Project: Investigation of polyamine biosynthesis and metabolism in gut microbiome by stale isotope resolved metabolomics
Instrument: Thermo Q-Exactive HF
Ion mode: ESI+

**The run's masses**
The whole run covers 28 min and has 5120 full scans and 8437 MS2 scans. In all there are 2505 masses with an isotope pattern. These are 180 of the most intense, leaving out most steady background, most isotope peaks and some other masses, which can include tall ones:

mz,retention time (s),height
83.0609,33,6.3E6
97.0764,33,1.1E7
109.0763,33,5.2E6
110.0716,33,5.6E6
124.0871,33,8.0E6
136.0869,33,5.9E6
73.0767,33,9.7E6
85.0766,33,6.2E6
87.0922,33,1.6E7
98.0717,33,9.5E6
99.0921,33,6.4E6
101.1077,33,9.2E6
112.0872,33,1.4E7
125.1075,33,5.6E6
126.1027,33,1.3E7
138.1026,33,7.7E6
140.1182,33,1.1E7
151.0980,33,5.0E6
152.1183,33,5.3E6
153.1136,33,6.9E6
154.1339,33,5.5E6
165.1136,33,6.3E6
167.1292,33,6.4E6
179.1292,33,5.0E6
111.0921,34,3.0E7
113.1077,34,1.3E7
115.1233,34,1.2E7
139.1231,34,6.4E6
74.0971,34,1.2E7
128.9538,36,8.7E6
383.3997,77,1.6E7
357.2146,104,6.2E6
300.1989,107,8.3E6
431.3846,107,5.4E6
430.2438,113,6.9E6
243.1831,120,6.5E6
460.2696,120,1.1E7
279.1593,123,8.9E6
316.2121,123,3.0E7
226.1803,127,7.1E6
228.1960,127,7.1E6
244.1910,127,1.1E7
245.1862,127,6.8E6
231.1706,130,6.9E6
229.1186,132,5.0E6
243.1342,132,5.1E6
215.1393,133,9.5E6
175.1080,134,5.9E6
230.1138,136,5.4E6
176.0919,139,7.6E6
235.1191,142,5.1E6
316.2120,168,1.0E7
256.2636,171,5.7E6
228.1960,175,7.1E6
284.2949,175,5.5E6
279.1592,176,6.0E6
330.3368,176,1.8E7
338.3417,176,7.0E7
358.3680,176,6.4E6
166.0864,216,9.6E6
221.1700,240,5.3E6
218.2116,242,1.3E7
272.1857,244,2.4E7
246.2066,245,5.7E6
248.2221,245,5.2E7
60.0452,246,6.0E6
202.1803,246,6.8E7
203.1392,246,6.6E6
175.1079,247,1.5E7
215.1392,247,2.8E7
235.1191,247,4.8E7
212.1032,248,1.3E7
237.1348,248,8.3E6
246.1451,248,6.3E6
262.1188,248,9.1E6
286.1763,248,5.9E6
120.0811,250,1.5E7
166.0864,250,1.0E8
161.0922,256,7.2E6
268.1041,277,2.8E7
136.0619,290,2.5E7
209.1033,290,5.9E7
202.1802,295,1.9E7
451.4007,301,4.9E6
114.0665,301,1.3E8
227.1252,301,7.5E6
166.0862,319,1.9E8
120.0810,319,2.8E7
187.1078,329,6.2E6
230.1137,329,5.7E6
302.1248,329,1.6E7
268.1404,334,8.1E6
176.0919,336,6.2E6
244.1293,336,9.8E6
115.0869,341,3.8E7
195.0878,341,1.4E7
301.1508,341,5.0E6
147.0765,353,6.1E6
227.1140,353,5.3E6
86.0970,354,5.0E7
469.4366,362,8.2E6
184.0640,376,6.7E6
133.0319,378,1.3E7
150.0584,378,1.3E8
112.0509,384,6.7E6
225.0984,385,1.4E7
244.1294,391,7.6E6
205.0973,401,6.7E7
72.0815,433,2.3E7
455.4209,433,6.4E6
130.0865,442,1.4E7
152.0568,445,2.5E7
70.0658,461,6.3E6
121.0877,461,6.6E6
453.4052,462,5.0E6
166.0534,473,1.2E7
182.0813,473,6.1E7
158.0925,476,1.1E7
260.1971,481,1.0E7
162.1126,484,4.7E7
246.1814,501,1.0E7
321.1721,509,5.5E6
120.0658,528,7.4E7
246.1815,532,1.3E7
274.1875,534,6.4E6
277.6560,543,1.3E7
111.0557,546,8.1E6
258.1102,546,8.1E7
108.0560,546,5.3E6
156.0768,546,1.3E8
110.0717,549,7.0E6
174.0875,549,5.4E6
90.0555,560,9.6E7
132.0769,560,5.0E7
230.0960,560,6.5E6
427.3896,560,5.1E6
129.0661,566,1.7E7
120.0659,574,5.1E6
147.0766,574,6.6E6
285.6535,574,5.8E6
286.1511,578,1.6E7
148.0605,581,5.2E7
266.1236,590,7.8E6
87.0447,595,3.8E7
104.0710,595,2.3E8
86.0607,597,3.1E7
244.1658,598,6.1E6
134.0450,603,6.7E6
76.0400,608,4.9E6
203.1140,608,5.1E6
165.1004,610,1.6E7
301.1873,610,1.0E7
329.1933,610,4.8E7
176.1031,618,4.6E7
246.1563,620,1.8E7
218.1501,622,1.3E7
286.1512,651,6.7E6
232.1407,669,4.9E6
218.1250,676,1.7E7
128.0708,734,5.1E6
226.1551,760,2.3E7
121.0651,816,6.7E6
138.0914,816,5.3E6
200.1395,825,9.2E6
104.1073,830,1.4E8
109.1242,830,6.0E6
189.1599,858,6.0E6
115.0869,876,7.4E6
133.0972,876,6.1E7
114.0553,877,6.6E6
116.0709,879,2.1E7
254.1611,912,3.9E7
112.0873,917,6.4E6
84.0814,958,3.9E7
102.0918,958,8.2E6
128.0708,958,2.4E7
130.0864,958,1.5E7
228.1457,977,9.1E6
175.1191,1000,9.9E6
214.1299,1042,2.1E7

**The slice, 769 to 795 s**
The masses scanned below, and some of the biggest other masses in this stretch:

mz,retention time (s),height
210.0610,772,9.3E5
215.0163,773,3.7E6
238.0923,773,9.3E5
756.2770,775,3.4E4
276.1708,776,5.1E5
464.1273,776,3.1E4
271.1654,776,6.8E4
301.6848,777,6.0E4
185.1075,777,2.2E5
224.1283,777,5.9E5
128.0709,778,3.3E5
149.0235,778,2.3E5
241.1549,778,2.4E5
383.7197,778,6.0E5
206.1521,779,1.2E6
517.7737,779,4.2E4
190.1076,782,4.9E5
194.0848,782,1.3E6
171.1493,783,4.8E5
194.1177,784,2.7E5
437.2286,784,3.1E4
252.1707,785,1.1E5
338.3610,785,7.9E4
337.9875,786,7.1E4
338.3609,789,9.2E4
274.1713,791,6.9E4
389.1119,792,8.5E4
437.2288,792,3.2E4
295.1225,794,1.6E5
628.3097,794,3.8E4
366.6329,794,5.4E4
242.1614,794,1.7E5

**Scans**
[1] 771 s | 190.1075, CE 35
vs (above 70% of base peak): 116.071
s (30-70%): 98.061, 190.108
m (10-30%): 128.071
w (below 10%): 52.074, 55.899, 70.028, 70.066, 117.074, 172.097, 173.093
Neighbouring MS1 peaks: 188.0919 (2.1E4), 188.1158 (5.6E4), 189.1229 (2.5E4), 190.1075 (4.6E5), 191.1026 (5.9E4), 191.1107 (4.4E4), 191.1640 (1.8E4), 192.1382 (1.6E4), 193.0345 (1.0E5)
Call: Ion formula C8H16NO4+; adduct and structure open. Confidence 1.00. Likely class: Carboxylic acids and derivatives.
Peak formulas, by exact mass:
- 98.061 C5H8NO+ loss of C3H8O3
- 116.071 C5H10NO2+ loss of C3H6O2
- 128.071 C6H10NO2+ loss of C2H6O2
- 190.108 precursor

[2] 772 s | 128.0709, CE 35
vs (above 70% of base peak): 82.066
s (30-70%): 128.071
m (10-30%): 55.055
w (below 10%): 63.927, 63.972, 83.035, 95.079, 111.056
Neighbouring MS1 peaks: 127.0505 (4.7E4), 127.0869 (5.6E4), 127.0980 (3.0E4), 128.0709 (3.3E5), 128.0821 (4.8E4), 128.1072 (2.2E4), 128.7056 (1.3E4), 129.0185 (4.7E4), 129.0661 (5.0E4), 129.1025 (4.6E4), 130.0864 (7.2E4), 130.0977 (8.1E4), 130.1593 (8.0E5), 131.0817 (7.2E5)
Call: Ion formula C6H10NO2+; adduct and structure open. Confidence 1.00.
Peak formulas, by exact mass:
- 55.055 C4H7+ loss of C2H3NO2
- 82.066 C5H8N+ loss of CH2O2
- 128.071 precursor
Possible structures (probability):
- 0.16 O=C(O)C1=NCCCC1 as [M+H]+
- 0.07 Isoguvacine, O=C(O)C1=CCNCC1 as [M+H]+
- 0.04 O=C(O)C1CCC(O)CN1 as [M+H-H2O]+
- 0.04 4-Methylene-proline, C=C1CNC(C(=O)O)C1 as [M+H]+
- 0.69 not listed

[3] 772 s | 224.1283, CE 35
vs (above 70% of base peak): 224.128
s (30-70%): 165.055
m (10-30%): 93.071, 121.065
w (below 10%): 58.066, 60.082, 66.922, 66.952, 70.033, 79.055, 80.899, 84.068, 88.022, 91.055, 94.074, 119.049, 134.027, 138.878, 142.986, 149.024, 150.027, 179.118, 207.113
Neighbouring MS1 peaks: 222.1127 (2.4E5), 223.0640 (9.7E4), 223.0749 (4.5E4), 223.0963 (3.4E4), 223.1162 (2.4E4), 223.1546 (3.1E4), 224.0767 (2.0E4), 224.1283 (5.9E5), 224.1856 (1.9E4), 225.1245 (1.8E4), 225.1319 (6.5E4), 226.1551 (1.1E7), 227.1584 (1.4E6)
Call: Ion formula C12H18NO3+; adduct and structure open. Confidence 1.00.
Peak formulas, by exact mass:
- 58.066 C3H8N+
- 60.082 C3H10N+
- 79.055 C6H7+
- 91.055 C7H7+
- 93.071 C7H9+
- 119.049 C8H7O+
- 121.065 C8H9O+
- 165.055 C9H9O3+ loss of C3H9N
- 224.128 precursor
Possible structures for C12H18NO3 [M]+ (probability):
- 0.10 tyrosine betaine, C[N+](C)(C)C(Cc1ccc(O)cc1)C(=O)O
- 0.05 C[N+](C)(C)CC(OC(=O)O)c1ccccc1 (in silico)
- 0.85 not listed

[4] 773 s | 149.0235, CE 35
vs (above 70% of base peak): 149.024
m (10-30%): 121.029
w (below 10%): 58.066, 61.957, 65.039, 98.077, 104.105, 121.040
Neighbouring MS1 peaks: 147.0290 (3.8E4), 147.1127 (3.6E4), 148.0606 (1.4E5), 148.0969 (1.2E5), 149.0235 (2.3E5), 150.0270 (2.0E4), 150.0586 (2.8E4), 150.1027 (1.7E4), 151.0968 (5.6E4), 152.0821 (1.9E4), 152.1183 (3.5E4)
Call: Ion formula C8H5O3+; adduct and structure open. Confidence 1.00.
Peak formulas, by exact mass:
- 65.039 C5H5+ loss of C3O3
- 121.029 C7H5O2+ loss of CO
- 149.024 precursor

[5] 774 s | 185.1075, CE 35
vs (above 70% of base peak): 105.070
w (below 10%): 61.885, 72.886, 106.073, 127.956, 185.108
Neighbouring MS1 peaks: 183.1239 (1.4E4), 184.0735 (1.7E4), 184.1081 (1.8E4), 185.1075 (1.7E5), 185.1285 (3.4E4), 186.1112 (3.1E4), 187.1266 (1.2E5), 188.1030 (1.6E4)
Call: Ion C12H13N2+, likely [M+H]+ of C12H12N2; structure open. Confidence 0.76.
Peak formulas, by exact mass:
- 105.070 C8H9+ loss of C4H4N2
- 185.108 precursor

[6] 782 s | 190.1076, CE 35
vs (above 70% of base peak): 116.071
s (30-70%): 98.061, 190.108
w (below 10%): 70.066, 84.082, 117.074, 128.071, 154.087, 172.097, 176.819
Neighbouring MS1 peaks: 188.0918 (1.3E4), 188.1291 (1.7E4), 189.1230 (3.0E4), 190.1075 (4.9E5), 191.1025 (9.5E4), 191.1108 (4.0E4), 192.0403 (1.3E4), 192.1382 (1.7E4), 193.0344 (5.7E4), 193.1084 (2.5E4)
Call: Ion formula C8H16NO4+; adduct and structure open. Confidence 1.00. Likely class: Carboxylic acids and derivatives.
Peak formulas, by exact mass:
- 70.066 C4H8N+
- 98.061 C5H8NO+ loss of C3H8O3
- 116.071 C5H10NO2+ loss of C3H6O2
- 128.071 C6H10NO2+ loss of C2H6O2
- 190.108 precursor

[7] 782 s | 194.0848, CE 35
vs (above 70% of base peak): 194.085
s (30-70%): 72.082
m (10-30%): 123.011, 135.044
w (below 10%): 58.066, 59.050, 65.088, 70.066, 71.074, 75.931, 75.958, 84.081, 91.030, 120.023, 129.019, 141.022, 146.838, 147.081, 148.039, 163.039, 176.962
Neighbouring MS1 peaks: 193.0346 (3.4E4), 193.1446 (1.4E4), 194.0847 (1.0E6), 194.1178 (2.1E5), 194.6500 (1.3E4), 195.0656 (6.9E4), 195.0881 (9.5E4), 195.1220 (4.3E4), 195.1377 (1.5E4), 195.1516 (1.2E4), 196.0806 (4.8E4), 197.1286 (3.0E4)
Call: Tentatively 3-[2-hydroxypropyl(methyl)amino]propane-1-sulfonic acid, CC(O)CN(C)CCCS(=O)(=O)O or a related isomer (C7H17NO4S, [M+H-H2O]+). Confidence 0.50.
Peak formulas, by exact mass:
- 58.066 C3H8N+
- 72.082 C4H10N+
- 123.011 C3H7O3S+ loss of C4H9N
- 194.085 precursor
Possible structures for C7H17NO4S [M+H-H2O]+ (probability):
- 0.27 3-[2-hydroxypropyl(methyl)amino]propane-1-sulfonic acid, CC(O)CN(C)CCCS(=O)(=O)O
- 0.03 C[N+](C)(CCO)CCCS(=O)(=O)[O-]
- 0.70 not listed

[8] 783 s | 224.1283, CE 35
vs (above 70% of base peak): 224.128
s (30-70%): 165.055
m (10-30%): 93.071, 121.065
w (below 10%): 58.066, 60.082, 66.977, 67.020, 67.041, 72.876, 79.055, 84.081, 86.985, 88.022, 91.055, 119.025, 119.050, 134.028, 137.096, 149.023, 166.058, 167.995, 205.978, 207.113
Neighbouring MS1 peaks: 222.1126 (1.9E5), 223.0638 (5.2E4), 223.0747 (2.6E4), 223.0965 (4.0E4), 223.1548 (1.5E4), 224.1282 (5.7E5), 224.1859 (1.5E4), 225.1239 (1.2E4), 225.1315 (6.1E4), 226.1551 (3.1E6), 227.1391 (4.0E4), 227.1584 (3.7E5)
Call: Ion formula C12H18NO3+; adduct and structure open. Confidence 1.00.
Peak formulas, by exact mass:
- 58.066 C3H8N+
- 60.082 C3H10N+
- 79.055 C6H7+
- 84.081 C5H10N+
- 91.055 C7H7+
- 93.071 C7H9+
- 119.050 C8H7O+
- 121.065 C8H9O+
- 165.055 C9H9O3+ loss of C3H9N
- 224.128 precursor
Possible structures for C12H18NO3 [M]+ (probability):
- 0.10 tyrosine betaine, C[N+](C)(C)C(Cc1ccc(O)cc1)C(=O)O
- 0.05 C[N+](C)(C)CC(OC(=O)O)c1ccccc1 (in silico)
- 0.85 not listed

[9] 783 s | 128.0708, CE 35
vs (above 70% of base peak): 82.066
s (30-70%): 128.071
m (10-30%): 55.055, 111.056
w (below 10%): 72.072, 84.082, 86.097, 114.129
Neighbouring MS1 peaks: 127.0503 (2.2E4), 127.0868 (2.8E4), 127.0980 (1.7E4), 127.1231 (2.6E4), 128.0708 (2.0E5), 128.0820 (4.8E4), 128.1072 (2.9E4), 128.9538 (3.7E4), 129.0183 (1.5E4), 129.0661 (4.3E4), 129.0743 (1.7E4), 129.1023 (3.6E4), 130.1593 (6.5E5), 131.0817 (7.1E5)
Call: Ion formula C6H10NO2+; adduct and structure open. Confidence 1.00.
Peak formulas, by exact mass:
- 55.055 C4H7+ loss of C2H3NO2
- 82.066 C5H8N+ loss of CH2O2
- 84.082 C5H10N+ loss of CO2
- 128.071 precursor
Possible structures (probability):
- 0.15 O=C(O)C1=NCCCC1 as [M+H]+
- 0.07 Isoguvacine, O=C(O)C1=CCNCC1 as [M+H]+
- 0.04 O=C(O)C1CCC(O)CN1 as [M+H-H2O]+
- 0.04 4-Methylene-proline, C=C1CNC(C(=O)O)C1 as [M+H]+
- 0.70 not listed

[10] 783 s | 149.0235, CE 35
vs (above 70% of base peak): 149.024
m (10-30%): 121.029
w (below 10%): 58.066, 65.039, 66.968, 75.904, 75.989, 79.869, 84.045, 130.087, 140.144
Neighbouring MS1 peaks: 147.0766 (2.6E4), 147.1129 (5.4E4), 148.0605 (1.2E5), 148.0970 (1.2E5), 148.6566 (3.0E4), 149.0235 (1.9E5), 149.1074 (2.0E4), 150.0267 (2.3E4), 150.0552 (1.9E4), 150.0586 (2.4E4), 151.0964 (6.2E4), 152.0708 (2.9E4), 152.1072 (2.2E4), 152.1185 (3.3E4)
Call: Ion formula C8H5O3+; adduct and structure open. Confidence 0.91.
Peak formulas, by exact mass:
- 65.039 C5H5+ loss of C3O3
- 121.029 C7H5O2+ loss of CO
- 149.024 precursor

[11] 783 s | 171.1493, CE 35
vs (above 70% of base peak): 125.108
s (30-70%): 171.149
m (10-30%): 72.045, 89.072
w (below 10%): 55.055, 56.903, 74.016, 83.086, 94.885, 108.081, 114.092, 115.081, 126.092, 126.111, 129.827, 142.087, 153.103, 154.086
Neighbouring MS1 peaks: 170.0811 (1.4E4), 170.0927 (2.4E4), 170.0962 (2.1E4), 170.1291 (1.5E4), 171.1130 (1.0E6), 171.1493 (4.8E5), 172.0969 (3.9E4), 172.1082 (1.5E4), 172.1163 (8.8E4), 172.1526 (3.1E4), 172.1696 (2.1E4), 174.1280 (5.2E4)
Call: Ion C9H19N2O+, likely [M+H]+ of C9H18N2O; structure open. Confidence 0.81. The spectrum may be mixed.
Peak formulas, by exact mass:
- 72.045 C3H6NO+ loss of C6H13N
- 83.086 C6H11+ loss of C3H8N2O
- 89.072 C3H9N2O+ loss of C6H10
- 125.108 C7H13N2+ loss of C2H6O
- 126.092 C7H12NO+ loss of C2H7N
- 171.149 precursor

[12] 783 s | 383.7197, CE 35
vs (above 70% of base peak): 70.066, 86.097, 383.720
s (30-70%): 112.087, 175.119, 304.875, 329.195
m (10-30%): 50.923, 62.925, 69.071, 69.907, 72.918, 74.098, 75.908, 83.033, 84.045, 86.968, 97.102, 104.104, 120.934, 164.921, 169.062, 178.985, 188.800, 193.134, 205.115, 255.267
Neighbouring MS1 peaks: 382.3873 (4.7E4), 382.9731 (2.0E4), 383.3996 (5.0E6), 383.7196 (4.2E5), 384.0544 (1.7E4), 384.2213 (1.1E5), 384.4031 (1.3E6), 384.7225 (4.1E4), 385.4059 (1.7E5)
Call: Small ions: 169.062 C7H9N2O3+, 112.087 C5H10N3+, 97.102 C7H13+, 86.097 C5H12N+, 84.045 C4H6NO+, 70.066 C4H8N+. Often a marker: 86.097 (leucine or isoleucine immonium), 70.066 (proline immonium); isomers are possible. The spectrum may be mixed.

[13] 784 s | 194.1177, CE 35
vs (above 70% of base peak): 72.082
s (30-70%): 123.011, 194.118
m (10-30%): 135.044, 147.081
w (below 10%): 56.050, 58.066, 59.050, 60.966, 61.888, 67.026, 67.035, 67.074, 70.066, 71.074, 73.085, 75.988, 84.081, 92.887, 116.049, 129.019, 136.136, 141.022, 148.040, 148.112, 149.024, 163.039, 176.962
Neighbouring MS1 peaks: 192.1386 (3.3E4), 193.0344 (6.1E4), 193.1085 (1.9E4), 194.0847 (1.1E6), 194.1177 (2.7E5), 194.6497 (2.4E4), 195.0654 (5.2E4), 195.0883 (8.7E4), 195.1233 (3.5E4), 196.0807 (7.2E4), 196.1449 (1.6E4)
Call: Ion formula probably C11H16NO2+. This spectrum alone may not be enough to confirm it. Confidence 0.84. The spectrum may be mixed.
Peak formulas, by exact mass:
- 58.066 C3H8N+
- 72.082 C4H10N+
- 84.081 C5H10N+
- 135.044 C8H7O2+ loss of C3H9N
- 147.081 C10H11O+ loss of CH5NO
- 194.118 precursor

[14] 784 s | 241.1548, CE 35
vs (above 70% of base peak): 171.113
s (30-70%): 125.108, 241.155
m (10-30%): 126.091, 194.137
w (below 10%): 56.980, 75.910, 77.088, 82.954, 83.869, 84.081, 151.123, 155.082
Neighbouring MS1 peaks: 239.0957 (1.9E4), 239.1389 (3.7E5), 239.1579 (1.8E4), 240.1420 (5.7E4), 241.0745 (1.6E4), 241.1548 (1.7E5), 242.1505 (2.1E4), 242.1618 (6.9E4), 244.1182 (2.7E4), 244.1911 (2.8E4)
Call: Ion formula C12H21N2O3+; adduct and structure open. Confidence 0.91.
Peak formulas, by exact mass:
- 84.081 C5H10N+
- 125.108 C7H13N2+
- 126.091 C7H12NO+
- 151.123 C9H15N2+ loss of C3H6O3
- 155.082 C7H11N2O2+ loss of C5H10O
- 171.113 C8H15N2O2+ loss of C4H6O
- 241.155 precursor

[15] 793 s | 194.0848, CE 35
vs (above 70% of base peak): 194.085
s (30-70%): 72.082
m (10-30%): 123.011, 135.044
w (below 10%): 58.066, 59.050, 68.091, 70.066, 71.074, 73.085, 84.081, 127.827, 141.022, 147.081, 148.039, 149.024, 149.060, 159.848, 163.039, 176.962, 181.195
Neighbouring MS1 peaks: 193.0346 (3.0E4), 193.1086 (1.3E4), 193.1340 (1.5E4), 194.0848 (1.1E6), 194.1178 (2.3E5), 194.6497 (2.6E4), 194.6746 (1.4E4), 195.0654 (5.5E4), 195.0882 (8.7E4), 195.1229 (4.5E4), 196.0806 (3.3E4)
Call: Tentatively 3-[2-hydroxypropyl(methyl)amino]propane-1-sulfonic acid, CC(O)CN(C)CCCS(=O)(=O)O or a related isomer (C7H17NO4S, [M+H-H2O]+). Confidence 0.50.
Peak formulas, by exact mass:
- 72.082 C4H10N+
- 84.081 C5H10N+
- 123.011 C3H7O3S+ loss of C4H9N
- 194.085 precursor
Possible structures for C7H17NO4S [M+H-H2O]+ (probability):
- 0.27 3-[2-hydroxypropyl(methyl)amino]propane-1-sulfonic acid, CC(O)CN(C)CCCS(=O)(=O)O
- 0.03 C[N+](C)(CCO)CCCS(=O)(=O)[O-]
- 0.70 not listed

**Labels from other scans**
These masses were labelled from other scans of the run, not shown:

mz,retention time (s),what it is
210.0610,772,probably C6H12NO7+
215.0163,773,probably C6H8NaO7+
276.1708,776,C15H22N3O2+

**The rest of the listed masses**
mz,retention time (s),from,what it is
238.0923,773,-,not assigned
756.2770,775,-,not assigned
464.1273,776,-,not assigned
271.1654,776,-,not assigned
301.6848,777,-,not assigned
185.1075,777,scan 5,probably C12H12N2 [M+H]+
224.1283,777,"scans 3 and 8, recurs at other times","C12H18NO3+ (perhaps background, or a peak's tail)"
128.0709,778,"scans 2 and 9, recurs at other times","C6H10NO2+ (perhaps background, or a peak's tail)"
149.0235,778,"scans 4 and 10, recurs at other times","C8H5O3+ (perhaps background, or a peak's tail)"
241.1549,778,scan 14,C12H21N2O3+
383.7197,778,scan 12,not assigned
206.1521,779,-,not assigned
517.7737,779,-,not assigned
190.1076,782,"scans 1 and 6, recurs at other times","C8H16NO4+ (perhaps background, or a peak's tail)"
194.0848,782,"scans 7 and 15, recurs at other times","tentatively 3-[2-hydroxypropyl(methyl)amino]propane-1-sulfonic acid or an isomer, C7H17NO4S [M+H-H2O]+, usually a lab contaminant (perhaps background, or a peak's tail)"
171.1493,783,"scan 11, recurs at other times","probably C9H18N2O [M+H]+ (the spectrum may be mixed) (perhaps background, or a peak's tail)"
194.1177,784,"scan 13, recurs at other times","tentatively C11H16NO2+ (the spectrum may be mixed) (perhaps background, or a peak's tail)"
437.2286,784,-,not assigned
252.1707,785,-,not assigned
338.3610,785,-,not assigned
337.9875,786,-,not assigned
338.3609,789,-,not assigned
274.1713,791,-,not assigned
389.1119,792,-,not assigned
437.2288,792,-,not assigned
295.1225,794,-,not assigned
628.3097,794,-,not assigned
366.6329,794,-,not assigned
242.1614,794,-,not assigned